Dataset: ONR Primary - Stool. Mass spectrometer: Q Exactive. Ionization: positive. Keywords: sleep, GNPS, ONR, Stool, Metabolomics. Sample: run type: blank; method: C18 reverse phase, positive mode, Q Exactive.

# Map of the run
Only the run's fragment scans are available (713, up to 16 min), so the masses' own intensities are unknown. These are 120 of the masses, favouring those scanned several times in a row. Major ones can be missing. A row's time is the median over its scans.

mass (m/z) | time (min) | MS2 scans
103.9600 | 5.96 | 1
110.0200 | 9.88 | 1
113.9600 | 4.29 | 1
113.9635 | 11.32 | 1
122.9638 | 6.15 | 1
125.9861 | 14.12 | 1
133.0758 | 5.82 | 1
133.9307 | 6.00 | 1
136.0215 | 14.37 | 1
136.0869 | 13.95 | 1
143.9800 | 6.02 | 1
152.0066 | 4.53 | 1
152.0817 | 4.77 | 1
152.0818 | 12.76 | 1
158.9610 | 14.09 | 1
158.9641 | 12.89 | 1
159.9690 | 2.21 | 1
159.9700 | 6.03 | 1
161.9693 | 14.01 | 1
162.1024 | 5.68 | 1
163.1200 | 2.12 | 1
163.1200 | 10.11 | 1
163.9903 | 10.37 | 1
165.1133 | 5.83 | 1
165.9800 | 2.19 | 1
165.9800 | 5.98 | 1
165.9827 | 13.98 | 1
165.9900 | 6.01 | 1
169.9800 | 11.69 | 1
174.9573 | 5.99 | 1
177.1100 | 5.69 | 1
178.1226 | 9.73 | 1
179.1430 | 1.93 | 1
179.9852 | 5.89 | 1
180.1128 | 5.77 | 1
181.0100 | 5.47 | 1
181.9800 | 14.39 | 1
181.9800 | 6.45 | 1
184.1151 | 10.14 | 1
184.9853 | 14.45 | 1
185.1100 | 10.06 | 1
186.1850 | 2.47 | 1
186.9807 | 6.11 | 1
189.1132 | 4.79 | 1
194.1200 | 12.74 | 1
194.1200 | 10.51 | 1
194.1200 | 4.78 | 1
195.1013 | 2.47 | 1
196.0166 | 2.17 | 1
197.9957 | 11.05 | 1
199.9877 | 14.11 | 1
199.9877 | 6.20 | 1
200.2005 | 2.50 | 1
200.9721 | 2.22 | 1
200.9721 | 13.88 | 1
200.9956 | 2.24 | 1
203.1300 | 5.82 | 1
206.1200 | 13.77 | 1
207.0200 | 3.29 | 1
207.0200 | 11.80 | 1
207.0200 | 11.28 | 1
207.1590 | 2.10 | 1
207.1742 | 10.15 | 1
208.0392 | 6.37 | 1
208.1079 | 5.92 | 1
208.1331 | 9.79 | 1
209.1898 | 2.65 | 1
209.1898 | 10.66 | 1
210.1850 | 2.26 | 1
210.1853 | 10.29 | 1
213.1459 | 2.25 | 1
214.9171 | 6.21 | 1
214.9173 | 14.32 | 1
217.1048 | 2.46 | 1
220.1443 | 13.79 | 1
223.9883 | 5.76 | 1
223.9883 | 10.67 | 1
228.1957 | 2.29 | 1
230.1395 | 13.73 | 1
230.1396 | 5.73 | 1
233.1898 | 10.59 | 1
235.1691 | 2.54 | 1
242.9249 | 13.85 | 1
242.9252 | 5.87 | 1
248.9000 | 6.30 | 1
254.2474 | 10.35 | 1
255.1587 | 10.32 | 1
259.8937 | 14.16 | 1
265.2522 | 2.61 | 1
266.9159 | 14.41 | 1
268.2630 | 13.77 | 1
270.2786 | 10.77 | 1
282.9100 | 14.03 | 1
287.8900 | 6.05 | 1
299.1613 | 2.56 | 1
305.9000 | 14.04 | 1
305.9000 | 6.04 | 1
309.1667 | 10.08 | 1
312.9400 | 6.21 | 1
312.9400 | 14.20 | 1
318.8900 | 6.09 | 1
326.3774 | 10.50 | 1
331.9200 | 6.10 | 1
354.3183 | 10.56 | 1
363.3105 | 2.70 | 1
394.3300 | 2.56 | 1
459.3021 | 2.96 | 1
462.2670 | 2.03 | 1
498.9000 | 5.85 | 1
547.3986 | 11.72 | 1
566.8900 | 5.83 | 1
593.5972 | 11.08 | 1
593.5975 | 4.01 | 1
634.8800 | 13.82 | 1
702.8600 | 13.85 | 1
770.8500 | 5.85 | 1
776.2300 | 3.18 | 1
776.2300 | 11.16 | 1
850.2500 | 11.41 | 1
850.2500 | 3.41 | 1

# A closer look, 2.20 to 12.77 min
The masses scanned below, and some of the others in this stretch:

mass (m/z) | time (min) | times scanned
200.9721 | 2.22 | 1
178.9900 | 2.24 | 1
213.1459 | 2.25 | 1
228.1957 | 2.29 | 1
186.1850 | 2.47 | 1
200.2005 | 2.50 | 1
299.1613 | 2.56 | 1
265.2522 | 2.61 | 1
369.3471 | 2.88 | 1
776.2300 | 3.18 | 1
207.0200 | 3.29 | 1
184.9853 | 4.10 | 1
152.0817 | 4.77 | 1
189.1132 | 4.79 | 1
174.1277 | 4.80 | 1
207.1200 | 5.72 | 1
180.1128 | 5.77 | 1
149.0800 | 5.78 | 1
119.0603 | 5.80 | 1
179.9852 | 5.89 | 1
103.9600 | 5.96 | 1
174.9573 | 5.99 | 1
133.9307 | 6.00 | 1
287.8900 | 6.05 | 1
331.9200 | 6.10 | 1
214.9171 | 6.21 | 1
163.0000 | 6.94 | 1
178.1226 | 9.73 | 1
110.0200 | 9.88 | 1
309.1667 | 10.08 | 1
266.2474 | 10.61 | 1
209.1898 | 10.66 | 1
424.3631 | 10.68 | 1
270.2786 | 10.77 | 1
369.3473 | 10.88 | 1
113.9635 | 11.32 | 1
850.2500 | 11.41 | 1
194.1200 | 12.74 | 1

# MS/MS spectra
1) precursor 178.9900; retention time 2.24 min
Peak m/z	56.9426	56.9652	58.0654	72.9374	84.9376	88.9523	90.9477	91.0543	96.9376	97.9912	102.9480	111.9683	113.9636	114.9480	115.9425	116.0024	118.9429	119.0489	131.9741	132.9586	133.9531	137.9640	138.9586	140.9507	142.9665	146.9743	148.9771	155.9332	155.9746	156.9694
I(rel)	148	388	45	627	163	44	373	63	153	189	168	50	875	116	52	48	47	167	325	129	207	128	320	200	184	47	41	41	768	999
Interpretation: Reads as inorganic or metal-containing ion. Estimated probability 0.80.

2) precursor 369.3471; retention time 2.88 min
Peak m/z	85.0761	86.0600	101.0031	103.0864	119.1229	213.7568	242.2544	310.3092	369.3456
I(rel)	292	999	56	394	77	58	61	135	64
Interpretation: Likely formula C22H44N2O2 ([M+H]+, ion C22H45N2O2+). Estimated probability 0.97.
Candidates for C22H44N2O2 [M+H]+, with the chance of each:
CCCCCCCCCCCCCCCCCC(=O)NCCNC(C)=O (in silico): 0.17
none of these: 0.83
Peak assignments:
85.0761 = C4H9N2+
86.0600 = C4H8NO+
103.0864 = C4H11N2O+
310.3092 = C20H40NO+ (C2H5NO lost)
369.3456 = precursor

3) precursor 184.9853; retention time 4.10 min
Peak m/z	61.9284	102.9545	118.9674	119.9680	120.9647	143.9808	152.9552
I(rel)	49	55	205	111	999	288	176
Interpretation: Reads as inorganic or metal-containing ion. Estimated probability 0.80.

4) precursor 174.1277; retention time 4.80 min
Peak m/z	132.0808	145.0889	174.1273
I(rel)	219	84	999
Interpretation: Likely formula C12H15N ([M+H]+, ion C12H16N+). A better scan would help confirm this. Estimated probability 0.85.
Peak assignments:
132.0808 = C9H10N+ (C3H6 lost)
145.0889 = C10H11N+•
174.1273 = precursor

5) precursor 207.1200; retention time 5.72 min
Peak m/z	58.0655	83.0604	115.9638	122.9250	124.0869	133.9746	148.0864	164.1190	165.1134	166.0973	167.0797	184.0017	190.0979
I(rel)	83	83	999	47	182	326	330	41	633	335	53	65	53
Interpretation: No confident match or formula.

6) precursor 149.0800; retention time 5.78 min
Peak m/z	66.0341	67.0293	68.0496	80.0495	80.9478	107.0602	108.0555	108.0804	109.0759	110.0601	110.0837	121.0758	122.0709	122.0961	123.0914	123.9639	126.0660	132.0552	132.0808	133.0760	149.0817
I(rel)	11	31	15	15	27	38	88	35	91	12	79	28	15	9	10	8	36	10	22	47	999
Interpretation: Ion formula C7H9N4+; adduct and structure open. Estimated probability 0.90.
Peak assignments:
66.0341 = C4H4N+ (C3H5N3 lost)
67.0293 = C3H3N2+ (C4H6N2 lost)
68.0496 = C4H6N+ (C3H3N3 lost)
80.0495 = C5H6N+ (C2H3N3 lost)
107.0602 = C6H7N2+ (CH2N2 lost)
108.0555 = C5H6N3+ (C2H3N lost)
109.0759 = C6H9N2+ (CN2 lost)
122.0709 = C6H8N3+ (HCN lost)
132.0552 = C7H6N3+ (NH3 lost)
149.0817 = precursor

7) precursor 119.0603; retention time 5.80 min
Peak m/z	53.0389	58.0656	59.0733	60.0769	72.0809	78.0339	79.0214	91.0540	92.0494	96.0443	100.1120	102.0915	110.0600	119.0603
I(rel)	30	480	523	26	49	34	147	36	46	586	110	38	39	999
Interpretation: Tentative composition C7H7N2+.

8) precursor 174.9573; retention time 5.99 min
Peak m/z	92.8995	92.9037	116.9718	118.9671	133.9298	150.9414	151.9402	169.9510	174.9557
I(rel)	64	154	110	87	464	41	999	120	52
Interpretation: Reads as inorganic or metal-containing ion. Estimated probability 0.80.

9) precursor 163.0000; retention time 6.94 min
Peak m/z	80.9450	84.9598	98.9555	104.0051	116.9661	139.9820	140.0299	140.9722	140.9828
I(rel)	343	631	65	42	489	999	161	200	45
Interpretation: Reads as inorganic or metal-containing ion. Estimated probability 0.80.

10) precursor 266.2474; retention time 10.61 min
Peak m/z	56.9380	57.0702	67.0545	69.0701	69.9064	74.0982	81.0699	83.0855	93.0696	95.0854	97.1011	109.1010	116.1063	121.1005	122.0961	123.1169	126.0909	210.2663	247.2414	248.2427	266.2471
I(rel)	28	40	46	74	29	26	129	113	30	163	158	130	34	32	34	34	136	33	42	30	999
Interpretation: Ion formula C17H32NO+; adduct and structure open. Estimated probability 0.93.
Peak assignments:
57.0702 = C4H9+
67.0545 = C5H7+
69.0701 = C5H9+
81.0699 = C6H9+
83.0855 = C6H11+
93.0696 = C7H9+
95.0854 = C7H11+
97.1011 = C7H13+
109.1010 = C8H13+
116.1063 = C6H14NO+
121.1005 = C9H13+
122.0961 = C8H12N+
123.1169 = C9H15+
126.0909 = C7H12NO+
266.2471 = precursor

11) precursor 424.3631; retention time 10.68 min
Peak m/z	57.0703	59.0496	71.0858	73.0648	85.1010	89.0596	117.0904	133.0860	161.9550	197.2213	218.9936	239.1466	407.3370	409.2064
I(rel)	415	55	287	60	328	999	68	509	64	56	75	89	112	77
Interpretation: [M+NH4]+ of C22H46O6: Laureth-5, CCCCCCCCCCCCOCCOCCOCCOCCOCCO, or an isomer much like it. Estimated probability 0.92.
Candidates for C22H46O6 [M+NH4]+, with the chance of each:
Laureth-5, CCCCCCCCCCCCOCCOCCOCCOCCOCCO: 0.34
CCCCCC(C)CCCCCOCCOCCOCCOCCOCCO: 0.07
CCCCCCCCC(C)CCOCCOCCOCCOCCOCCO: 0.06
CCCCCCC(C)CCCCOCCOCCOCCOCCOCCO: 0.03
none of these: 0.50
Peak assignments:
57.0703 = C4H9+
59.0496 = C3H7O+
71.0858 = C5H11+
73.0648 = C4H9O+
85.1010 = C6H13+
117.0904 = C6H13O2+
407.3370 = C22H47O6+ (NH3 lost)

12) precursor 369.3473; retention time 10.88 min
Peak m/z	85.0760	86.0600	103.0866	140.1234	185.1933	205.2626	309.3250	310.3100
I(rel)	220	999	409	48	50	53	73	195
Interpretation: Likely formula C22H44N2O2 ([M+H]+, ion C22H45N2O2+). Estimated probability 0.98.
Candidates for C22H44N2O2 [M+H]+, with the chance of each:
CCCCCCCCCCCCCCCCCC(=O)NCCNC(C)=O (in silico): 0.17
none of these: 0.83
Peak assignments:
85.0760 = C4H9N2+
86.0600 = C4H8NO+
103.0866 = C4H11N2O+
309.3250 = C20H41N2+ (C2H4O2 lost)
310.3100 = C20H40NO+ (C2H5NO lost)

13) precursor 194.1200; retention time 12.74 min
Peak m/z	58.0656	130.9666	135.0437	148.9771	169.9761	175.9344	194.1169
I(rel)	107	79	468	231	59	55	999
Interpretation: Likely formula C11H15NO2 ([M+H]+, ion C11H16NO2+). Estimated probability 0.83.
Candidates for C11H15NO2 [M+H]+, with the chance of each:
Butyl 4-aminobenzoate, CCCCOC(=O)c1ccc(N)cc1: 0.07
CNC(C)Cc1cccc(C(=O)O)c1 (in silico): 0.03
1,3-Benzodioxolylbutanamine, CCC(N)Cc1ccc2c(c1)OCO2: 0.03
none of these: 0.87
Peak assignments:
58.0656 = C3H8N+
135.0437 = C8H7O2+ (C3H9N lost)
194.1169 = precursor

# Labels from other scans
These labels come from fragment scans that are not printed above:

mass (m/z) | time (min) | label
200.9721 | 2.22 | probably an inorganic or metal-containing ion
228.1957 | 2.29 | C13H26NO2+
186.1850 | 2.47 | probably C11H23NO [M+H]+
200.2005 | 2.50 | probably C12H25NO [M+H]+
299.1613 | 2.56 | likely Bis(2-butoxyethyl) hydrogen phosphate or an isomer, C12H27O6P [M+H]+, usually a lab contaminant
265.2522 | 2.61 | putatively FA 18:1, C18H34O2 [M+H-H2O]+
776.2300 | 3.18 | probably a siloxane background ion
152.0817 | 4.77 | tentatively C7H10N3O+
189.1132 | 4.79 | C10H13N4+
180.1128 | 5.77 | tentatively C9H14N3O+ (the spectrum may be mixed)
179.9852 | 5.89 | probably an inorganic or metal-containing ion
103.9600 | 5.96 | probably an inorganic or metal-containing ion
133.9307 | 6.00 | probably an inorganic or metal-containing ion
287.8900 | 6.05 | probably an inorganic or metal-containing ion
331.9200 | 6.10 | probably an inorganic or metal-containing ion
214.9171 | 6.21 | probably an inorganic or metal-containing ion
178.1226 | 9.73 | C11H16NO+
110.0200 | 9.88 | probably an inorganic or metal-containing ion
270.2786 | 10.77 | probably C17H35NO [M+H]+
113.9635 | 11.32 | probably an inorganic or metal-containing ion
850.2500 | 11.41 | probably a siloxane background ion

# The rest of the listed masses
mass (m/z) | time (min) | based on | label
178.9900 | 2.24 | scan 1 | probably an inorganic or metal-containing ion
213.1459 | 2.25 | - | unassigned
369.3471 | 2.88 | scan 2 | probably C22H44N2O2 [M+H]+
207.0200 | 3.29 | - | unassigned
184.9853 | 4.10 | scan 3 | probably an inorganic or metal-containing ion
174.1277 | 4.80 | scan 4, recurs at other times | probably C12H15N [M+H]+ (perhaps background, or a peak's tail)
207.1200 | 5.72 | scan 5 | unassigned
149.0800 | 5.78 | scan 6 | C7H9N4+
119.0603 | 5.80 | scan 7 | tentatively C7H7N2+
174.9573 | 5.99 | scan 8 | probably an inorganic or metal-containing ion
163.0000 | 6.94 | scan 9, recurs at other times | probably an inorganic or metal-containing ion (perhaps background, or a peak's tail)
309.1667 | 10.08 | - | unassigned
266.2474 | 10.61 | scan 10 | C17H32NO+
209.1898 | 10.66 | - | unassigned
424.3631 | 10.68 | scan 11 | Laureth-5 or an isomer, C22H46O6 [M+NH4]+, usually a lab contaminant
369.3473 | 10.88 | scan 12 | probably C22H44N2O2 [M+H]+
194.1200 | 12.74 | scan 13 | probably C11H15NO2 [M+H]+